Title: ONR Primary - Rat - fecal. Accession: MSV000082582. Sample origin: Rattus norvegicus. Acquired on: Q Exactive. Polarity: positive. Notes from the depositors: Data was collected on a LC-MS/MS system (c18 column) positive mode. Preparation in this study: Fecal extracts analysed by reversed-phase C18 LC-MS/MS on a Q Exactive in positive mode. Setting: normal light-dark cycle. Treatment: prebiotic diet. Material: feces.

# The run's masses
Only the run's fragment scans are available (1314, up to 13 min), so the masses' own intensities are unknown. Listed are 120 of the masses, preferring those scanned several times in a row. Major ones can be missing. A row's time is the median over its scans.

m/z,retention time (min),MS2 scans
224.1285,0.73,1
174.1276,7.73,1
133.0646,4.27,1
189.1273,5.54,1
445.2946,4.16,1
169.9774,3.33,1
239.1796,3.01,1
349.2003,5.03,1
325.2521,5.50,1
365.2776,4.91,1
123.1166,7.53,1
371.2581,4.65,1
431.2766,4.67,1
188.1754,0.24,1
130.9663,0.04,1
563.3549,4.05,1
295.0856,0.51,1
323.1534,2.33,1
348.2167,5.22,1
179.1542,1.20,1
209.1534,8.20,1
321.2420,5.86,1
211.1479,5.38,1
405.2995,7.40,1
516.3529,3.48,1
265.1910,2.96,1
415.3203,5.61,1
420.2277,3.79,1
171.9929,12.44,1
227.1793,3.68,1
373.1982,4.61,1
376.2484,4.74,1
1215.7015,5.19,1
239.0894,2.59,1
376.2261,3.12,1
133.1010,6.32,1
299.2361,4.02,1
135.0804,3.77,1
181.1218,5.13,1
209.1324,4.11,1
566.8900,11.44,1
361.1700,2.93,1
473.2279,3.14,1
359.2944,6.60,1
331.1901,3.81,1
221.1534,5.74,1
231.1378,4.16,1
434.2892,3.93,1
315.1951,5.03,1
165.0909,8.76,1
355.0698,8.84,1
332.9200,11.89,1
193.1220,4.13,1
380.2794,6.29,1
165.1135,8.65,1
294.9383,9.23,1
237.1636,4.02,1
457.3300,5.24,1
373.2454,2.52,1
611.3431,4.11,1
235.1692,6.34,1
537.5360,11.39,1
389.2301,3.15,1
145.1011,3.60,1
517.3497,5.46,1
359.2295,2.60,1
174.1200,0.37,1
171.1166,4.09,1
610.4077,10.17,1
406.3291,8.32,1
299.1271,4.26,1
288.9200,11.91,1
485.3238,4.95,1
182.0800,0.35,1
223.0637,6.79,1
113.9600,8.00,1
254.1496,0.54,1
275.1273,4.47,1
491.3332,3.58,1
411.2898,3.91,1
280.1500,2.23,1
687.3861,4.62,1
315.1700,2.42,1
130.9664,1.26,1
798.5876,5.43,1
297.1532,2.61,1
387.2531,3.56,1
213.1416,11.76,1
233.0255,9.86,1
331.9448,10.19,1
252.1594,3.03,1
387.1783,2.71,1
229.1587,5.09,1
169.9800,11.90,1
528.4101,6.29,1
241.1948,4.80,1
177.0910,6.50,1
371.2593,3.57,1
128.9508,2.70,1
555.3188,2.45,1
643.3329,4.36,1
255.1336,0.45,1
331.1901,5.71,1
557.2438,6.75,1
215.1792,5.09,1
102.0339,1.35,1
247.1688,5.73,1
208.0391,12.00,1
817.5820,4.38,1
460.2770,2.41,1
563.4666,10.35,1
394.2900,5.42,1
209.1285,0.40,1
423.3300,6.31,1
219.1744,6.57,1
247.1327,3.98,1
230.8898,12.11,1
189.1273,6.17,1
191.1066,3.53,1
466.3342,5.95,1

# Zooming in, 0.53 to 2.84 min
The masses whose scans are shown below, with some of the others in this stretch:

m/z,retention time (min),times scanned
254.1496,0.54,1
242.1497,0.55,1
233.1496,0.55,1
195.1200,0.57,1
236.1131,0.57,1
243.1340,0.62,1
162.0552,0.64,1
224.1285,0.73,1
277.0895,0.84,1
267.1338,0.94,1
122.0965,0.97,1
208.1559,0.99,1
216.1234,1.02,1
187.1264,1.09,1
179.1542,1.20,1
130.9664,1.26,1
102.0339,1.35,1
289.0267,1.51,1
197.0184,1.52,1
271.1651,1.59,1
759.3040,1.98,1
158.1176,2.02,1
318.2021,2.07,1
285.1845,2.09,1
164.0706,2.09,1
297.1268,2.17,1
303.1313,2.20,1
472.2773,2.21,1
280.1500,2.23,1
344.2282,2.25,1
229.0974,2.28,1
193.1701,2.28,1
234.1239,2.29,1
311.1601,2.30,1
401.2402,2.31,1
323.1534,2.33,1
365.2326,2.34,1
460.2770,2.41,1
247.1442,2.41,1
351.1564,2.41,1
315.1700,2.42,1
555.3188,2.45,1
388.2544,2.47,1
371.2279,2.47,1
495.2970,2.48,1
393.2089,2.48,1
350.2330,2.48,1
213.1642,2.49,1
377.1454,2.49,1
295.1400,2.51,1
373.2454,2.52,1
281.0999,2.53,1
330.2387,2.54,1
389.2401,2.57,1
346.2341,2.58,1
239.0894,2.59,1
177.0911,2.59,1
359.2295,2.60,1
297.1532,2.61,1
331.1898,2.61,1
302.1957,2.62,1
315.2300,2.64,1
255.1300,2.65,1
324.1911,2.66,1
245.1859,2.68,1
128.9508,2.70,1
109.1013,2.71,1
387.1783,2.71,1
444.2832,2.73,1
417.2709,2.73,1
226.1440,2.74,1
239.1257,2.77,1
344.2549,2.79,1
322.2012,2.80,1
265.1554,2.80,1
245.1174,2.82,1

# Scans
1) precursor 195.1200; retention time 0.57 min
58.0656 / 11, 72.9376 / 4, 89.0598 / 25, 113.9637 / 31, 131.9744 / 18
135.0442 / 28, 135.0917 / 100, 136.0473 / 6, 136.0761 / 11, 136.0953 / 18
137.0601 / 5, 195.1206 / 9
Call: Ion formula probably C11H16NO2+. What was isolated is the M+1 isotope of that ion.

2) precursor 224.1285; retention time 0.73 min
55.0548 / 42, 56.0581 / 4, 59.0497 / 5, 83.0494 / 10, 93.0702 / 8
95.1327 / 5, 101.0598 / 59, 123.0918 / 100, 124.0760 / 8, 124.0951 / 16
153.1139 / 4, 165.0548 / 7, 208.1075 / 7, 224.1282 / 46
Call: Ion formula probably C12H18NO3+. A better scan would help confirm this.

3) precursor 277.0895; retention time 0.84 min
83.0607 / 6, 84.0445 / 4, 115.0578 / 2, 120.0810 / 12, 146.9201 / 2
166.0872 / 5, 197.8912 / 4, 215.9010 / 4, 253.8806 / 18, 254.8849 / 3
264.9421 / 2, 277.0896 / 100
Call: By mass alone: 84.0445 C4H6NO+, 83.0607 C4H7N2+. Formula: undetermined. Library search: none.

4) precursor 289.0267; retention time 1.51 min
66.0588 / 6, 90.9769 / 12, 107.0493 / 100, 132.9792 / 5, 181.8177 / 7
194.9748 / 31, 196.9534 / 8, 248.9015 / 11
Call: Reads as inorganic or metal-containing ion. A better scan would help confirm this. (p = 0.78)

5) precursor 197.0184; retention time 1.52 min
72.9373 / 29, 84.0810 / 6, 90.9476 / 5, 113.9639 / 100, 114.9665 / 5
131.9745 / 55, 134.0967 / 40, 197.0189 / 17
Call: Reads as inorganic or metal-containing ion. (p = 0.80)

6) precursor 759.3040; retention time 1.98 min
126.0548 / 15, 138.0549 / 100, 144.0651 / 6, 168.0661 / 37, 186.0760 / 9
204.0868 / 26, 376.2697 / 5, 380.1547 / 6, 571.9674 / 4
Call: C30H51N2O20+; most likely C30H50N2O20 as [M+H]+. No structure assigned. (p = 0.70).
Assigned peaks:
  126.0548 C6H8NO2+
  138.0549 C7H8NO2+
  144.0651 C6H10NO3+
  168.0661 C8H10NO3+
  186.0760 C8H12NO4+
  204.0868 C8H14NO5+
  376.2697 C19H38NO6+
  380.1547 C15H26NO10+

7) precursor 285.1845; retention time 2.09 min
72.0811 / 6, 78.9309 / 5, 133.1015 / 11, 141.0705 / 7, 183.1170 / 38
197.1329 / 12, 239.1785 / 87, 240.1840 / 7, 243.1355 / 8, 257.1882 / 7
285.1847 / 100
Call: C19H25O2+; most likely C19H24O2 as [M+H]+. No structure assigned.

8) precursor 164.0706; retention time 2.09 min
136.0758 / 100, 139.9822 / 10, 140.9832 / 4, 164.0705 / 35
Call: Composition C9H10NO2+; not identified further. A better scan would help confirm this. (p = 0.98).
Assigned peaks:
  136.0758 C8H10NO+ (loss of CO)
  164.0705 C9H10NO2+ (precursor)

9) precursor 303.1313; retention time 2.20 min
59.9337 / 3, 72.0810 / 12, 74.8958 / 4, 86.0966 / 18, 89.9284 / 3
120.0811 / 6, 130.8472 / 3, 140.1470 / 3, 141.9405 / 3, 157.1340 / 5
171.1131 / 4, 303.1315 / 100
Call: Likely Tyrosyl-Valine, CC(C)C(NC(=O)C(N)Cc1ccc(O)cc1)C(=O)O or a close isomer (C14H20N2O4, [M+Na]+). Another ion of the same compound would help confirm this. (p = 0.90).
Assigned peaks:
  72.0810 C4H10N+
  86.0966 C5H12N+
  120.0811 C8H10N+
  157.1340 C8H17N2O+
  171.1131 C8H15N2O2+
  303.1315 C14H20N2NaO4+ (precursor)

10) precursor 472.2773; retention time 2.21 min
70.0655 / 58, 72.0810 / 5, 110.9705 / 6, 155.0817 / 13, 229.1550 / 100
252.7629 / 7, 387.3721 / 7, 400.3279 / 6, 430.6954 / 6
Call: Ion formula probably C21H38N5O7+. (p = 0.51).
Assigned peaks:
  70.0655 C4H8N+
  72.0810 C4H10N+
  155.0817 C7H11N2O2+
  229.1550 C11H21N2O3+

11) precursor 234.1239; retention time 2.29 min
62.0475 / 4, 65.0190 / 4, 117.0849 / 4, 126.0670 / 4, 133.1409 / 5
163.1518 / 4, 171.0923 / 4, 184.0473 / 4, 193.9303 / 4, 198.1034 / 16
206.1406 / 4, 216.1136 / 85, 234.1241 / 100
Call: Ion formula probably C12H16N3O2+. (p = 0.62).
Assigned peaks:
  126.0670 C5H8N3O+
  171.0923 C11H11N2+ (loss of CH5NO2)
  198.1034 C12H12N3+ (loss of 2 H2O)
  216.1136 C12H14N3O+ (loss of H2O)
  234.1241 C12H16N3O2+ (precursor)

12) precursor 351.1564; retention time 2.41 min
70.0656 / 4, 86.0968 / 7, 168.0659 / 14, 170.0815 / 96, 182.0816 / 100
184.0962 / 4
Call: By mass alone: 170.0815 C8H12NO3+, 168.0659 C8H10NO3+, 86.0968 C5H12N+. Candidate ion formulas, none certain: C17H23N2O6+ 0.11. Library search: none.

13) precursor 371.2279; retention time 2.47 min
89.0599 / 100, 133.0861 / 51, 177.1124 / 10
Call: Best structure, with high confidence: Octaethylene glycol, OCCOCCOCCOCCOCCOCCOCCOCCO (C16H34O9, [M+H]+). (p = 0.92).
Assigned peaks:
  89.0599 C4H9O2+ (*CCOCCO)
  133.0861 C6H13O3+ (*CCOCCOCCO)
  177.1124 C8H17O4+ (*CCOCCOCCOCCO)
Ranked candidates for C16H34O9 [M+H]+:
  Octaethylene glycol, OCCOCCOCCOCCOCCOCCOCCOCCO: 0.92
  something else: 0.08

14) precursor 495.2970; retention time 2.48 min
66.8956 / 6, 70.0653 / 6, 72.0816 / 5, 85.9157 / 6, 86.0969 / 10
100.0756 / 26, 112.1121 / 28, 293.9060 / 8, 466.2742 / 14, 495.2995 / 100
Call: C28H39N4O4+; most likely C28H38N4O4 as [M+H]+. No structure assigned. A better scan would help confirm this. (p = 0.87).
Assigned peaks:
  70.0653 C4H8N+
  72.0816 C4H10N+
  86.0969 C5H12N+
  100.0756 C5H10NO+
  112.1121 C7H14N+
  495.2995 C28H39N4O4+ (precursor)
Ranked candidates for C28H38N4O4 [M+H]+:
  O=C1CC2NCCCNCCCCN(CCCN1)C(=O)CCc1ccc(O)c(c1)Oc1ccc2cc1 (in silico): 0.10
  O=C1CC(c2ccc(O)cc2)NCCCNCCCCN(C(=O)C=Cc2ccc(O)cc2)CCCN1: 0.03
  something else: 0.87

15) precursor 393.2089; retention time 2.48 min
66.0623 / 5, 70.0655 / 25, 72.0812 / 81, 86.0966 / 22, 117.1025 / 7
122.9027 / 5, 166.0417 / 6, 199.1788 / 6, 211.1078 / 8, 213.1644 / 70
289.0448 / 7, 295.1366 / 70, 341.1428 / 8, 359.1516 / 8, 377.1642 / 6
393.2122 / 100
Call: Elutes with scan 13, and the two masses fit one molecule, C16H34O9, as [M+H]+ there and [M+Na]+ here. Without that clue: By mass alone: 117.1025 C5H13N2O+, 86.0966 C5H12N+, 72.0812 C4H10N+, 70.0655 C4H8N+. Formula: undetermined. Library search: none.

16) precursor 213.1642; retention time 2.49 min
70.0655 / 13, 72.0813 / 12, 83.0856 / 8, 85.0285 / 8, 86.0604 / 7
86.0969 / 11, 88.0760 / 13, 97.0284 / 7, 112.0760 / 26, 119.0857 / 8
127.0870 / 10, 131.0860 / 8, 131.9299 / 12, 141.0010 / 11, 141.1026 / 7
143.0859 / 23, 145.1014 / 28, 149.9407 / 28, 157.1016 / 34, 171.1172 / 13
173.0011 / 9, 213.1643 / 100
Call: Precursor loses C3H6 to 171.1172, C4H8 to 157.1016, C5H8 to 145.1014. By mass alone: 171.1172 C13H15+, 157.1016 C12H13+, 145.1014 C11H13+, 143.0859 C11H11+, 131.0860 C10H11+, 119.0857 C9H11+, 83.0856 C6H11+. Formula: undetermined. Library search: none.

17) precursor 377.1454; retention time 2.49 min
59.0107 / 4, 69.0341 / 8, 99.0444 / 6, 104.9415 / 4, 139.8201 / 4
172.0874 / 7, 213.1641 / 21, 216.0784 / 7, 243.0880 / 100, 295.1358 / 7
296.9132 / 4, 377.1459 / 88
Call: [M+H]+ of C17H20N4O6, probably Riboflavin, Cc1cc2nc3c(=O)[nH]c(=O)nc-3n(CC(O)C(O)C(O)CO)c2cc1C. (p = 0.83).
Assigned peaks:
  69.0341 C4H5O+
  99.0444 C5H7O2+
  172.0874 C10H10N3+
  243.0880 C12H11N4O2+ (*n1c2nc(=O)[nH]c(=O)c-2nc2cc(C)c(C)cc21)
  377.1459 C17H21N4O6+ (precursor)
Ranked candidates for C17H20N4O6 [M+H]+:
  Riboflavin, Cc1cc2nc3c(=O)[nH]c(=O)nc-3n(CC(O)C(O)C(O)CO)c2cc1C: 0.83
  Cc1cc2nc(-c3nnco3)c(=O)n(CC(O)C(O)C(O)CO)c2cc1C: 0.06
  Cc1cc2nc3[nH]c(=O)n(CC(O)C(O)C(O)CO)c(=O)c3nc2cc1C: 0.04
  something else: 0.07

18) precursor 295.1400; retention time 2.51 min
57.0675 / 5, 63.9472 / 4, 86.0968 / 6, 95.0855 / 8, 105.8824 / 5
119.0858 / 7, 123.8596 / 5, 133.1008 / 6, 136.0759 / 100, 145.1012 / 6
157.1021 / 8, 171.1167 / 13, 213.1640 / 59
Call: By mass alone: 171.1167 C13H15+, 145.1012 C11H13+, 136.0759 C8H10NO+, 133.1008 C10H13+, 119.0858 C9H11+, 95.0855 C7H11+, 86.0968 C5H12N+. Formula: undetermined. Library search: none.

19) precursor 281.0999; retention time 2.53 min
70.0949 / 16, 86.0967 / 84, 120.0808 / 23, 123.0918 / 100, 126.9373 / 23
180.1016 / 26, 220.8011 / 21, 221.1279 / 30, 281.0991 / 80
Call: By mass alone: 123.0918 C7H11N2+, 120.0808 C8H10N+, 86.0967 C5H12N+. Formula: undetermined. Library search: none.

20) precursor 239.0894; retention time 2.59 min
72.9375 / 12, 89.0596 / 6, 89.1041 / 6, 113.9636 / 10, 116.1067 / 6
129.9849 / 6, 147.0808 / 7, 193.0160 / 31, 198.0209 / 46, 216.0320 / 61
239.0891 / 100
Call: Ion formula probably C10H16NaO5+. Another ion of the same compound would help confirm this. Some main peaks are unassigned, so the spectrum may be mixed.

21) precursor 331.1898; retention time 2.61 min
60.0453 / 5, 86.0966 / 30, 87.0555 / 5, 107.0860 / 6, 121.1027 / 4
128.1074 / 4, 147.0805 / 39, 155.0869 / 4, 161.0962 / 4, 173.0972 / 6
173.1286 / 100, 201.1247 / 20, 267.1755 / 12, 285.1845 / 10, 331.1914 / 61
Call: Precursor loses CH2O2 to 285.1845. By mass alone: 173.1286 C8H17N2O2+, 107.0860 C8H11+, 86.0966 C5H12N+. Formula: undetermined. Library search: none.

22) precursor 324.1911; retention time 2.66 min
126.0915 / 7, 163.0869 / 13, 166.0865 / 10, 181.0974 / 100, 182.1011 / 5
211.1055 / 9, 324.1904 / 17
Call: Ion formula probably C16H26N3O4+. This spectrum alone may not be enough to confirm it. (p = 0.75).
Assigned peaks:
  126.0915 C7H12NO+
  163.0869 C9H11N2O+
  166.0865 C9H12NO2+
  181.0974 C9H13N2O2+
  324.1904 C16H26N3O4+ (precursor)

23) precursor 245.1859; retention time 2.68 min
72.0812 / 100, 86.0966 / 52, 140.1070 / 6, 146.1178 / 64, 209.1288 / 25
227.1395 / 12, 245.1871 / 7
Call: [M+H]+ of C12H24N2O3; a weak lead is Isoleucylisoleucine, CCC(C)C(N)C(=O)NC(C(=O)O)C(C)CC or something close to it. (p = 0.57). Likely class: Carboxylic acids and derivatives.
Assigned peaks:
  72.0812 C4H10N+
  86.0966 C5H12N+
  140.1070 C8H14NO+
  146.1178 C7H16NO2+ (loss of C5H9NO)
  245.1871 C12H25N2O3+ (precursor)

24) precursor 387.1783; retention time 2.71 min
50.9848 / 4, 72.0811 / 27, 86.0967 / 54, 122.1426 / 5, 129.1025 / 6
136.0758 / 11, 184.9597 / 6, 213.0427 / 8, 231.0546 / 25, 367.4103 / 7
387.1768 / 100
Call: By mass alone: 136.0758 C8H10NO+, 129.1025 C6H13N2O+, 86.0967 C5H12N+, 72.0811 C4H10N+. Formula: undetermined. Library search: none.

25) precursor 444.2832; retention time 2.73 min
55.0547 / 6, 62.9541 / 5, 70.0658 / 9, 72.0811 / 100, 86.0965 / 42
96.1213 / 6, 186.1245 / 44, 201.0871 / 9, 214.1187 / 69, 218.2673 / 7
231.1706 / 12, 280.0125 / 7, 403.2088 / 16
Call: C20H38N5O6+; most likely C20H37N5O6 as [M+H]+. No structure assigned. (p = 0.83).
Assigned peaks:
  55.0547 C4H7+
  70.0658 C4H8N+
  72.0811 C4H10N+
  86.0965 C5H12N+
  186.1245 C8H16N3O2+
  201.0871 C8H13N2O4+
  214.1187 C9H16N3O3+
  231.1706 C11H23N2O3+

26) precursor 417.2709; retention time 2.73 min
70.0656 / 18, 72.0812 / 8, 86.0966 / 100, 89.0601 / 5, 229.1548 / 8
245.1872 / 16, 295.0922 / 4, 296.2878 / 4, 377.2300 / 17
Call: C19H37N4O6+; most likely C19H36N4O6 as [M+H]+. No structure assigned. A better scan would help confirm this. (p = 0.91).
Assigned peaks:
  70.0656 C4H8N+
  72.0812 C4H10N+
  86.0966 C5H12N+
  89.0601 C4H9O2+
  229.1548 C11H21N2O3+
  245.1872 C12H25N2O3+

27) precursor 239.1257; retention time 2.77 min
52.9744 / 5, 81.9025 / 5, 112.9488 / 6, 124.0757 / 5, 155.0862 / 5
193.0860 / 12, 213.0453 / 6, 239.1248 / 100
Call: Composition C11H20NaO4+; not identified further. Another ion of the same compound would help confirm this.

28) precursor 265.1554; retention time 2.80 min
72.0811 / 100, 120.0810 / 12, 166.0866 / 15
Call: Likely Valylphenylalanine, CC(C)C(N)C(=O)NC(Cc1ccccc1)C(=O)O or a close isomer (C14H20N2O3, [M+H]+). (p = 0.86).
Assigned peaks:
  72.0811 C4H10N+
  120.0810 C8H10N+
  166.0866 C9H12NO2+ (loss of C5H9NO)
Ranked candidates for C14H20N2O3 [M+H]+:
  Valylphenylalanine, CC(C)C(N)C(=O)NC(Cc1ccccc1)C(=O)O: 0.38
  something else: 0.62

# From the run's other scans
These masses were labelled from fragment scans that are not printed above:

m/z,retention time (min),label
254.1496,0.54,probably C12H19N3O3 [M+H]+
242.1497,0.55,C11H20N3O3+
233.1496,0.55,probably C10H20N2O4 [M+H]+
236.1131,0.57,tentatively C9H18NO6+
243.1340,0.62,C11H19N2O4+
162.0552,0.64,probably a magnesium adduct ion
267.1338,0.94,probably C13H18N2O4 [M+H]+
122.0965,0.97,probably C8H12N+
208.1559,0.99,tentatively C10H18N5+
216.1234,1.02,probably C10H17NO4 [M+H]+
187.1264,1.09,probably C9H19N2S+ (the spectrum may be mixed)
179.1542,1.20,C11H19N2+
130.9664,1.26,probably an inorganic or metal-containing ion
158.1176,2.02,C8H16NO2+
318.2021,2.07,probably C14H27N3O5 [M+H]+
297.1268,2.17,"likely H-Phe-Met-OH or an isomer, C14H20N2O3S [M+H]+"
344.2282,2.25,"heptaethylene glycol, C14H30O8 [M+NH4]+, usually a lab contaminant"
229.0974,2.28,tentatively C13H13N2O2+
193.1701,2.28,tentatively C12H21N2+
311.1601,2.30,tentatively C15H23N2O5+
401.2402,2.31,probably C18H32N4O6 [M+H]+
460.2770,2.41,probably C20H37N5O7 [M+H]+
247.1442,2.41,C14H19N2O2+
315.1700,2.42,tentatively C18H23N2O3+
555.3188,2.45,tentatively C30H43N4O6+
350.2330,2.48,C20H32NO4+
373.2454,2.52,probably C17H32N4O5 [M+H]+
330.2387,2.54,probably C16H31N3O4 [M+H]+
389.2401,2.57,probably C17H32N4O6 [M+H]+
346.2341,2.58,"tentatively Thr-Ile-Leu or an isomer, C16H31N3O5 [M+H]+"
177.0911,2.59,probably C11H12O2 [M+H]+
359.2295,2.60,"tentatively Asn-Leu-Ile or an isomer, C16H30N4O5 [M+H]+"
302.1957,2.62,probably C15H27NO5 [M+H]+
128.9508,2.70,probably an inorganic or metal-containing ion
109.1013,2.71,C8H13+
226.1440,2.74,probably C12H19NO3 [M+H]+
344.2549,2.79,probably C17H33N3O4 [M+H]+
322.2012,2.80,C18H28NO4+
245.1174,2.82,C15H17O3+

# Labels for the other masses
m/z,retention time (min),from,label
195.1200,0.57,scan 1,perhaps an isotope peak of C11H16NO2+
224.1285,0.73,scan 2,tentatively C12H18NO3+
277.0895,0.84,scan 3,unknown
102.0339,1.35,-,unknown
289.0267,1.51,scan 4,probably an inorganic or metal-containing ion
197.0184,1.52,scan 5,probably an inorganic or metal-containing ion
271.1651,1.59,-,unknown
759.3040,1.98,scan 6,probably C30H50N2O20 [M+H]+
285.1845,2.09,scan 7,probably C19H24O2 [M+H]+
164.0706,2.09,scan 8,probably C9H10NO2+
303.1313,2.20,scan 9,"likely Tyrosyl-Valine or an isomer, C14H20N2O4 [M+Na]+"
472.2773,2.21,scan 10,tentatively C21H38N5O7+
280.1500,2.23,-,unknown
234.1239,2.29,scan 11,tentatively C12H16N3O2+
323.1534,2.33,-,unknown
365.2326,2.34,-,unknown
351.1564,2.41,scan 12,unknown
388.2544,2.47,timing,"probably [M+NH4]+ of the molecule that gives 371.2279 (Octaethylene glycol), usually a lab contaminant"
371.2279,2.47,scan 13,"Octaethylene glycol, C16H34O9 [M+H]+, usually a lab contaminant"
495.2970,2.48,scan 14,probably C28H38N4O4 [M+H]+
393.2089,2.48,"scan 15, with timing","probably [M+Na]+ of the molecule that gives 371.2279 (Octaethylene glycol), usually a lab contaminant"
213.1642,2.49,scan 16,unknown
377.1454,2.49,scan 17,"likely Riboflavin, C17H20N4O6 [M+H]+"
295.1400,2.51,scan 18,unknown
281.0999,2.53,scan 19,unknown
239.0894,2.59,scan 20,tentatively C10H16NaO5+ (the spectrum may be mixed)
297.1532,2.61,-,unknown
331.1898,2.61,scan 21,unknown
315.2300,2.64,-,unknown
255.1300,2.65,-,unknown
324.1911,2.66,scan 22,tentatively C16H26N3O4+
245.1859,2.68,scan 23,"tentatively Isoleucylisoleucine or an isomer, C12H24N2O3 [M+H]+"
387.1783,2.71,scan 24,unknown
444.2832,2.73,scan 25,probably C20H37N5O6 [M+H]+
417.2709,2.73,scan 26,probably C19H36N4O6 [M+H]+
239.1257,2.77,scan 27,probably C11H20NaO4+
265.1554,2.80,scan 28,"likely Valylphenylalanine or an isomer, C14H20N2O3 [M+H]+"

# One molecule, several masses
- At 2.47 min, 3 masses probably come from one molecule, Octaethylene glycol (C16H34O9), usually a lab contaminant: 371.2279 [M+H]+, 393.2089 [M+Na]+ and 388.2544 [M+NH4]+.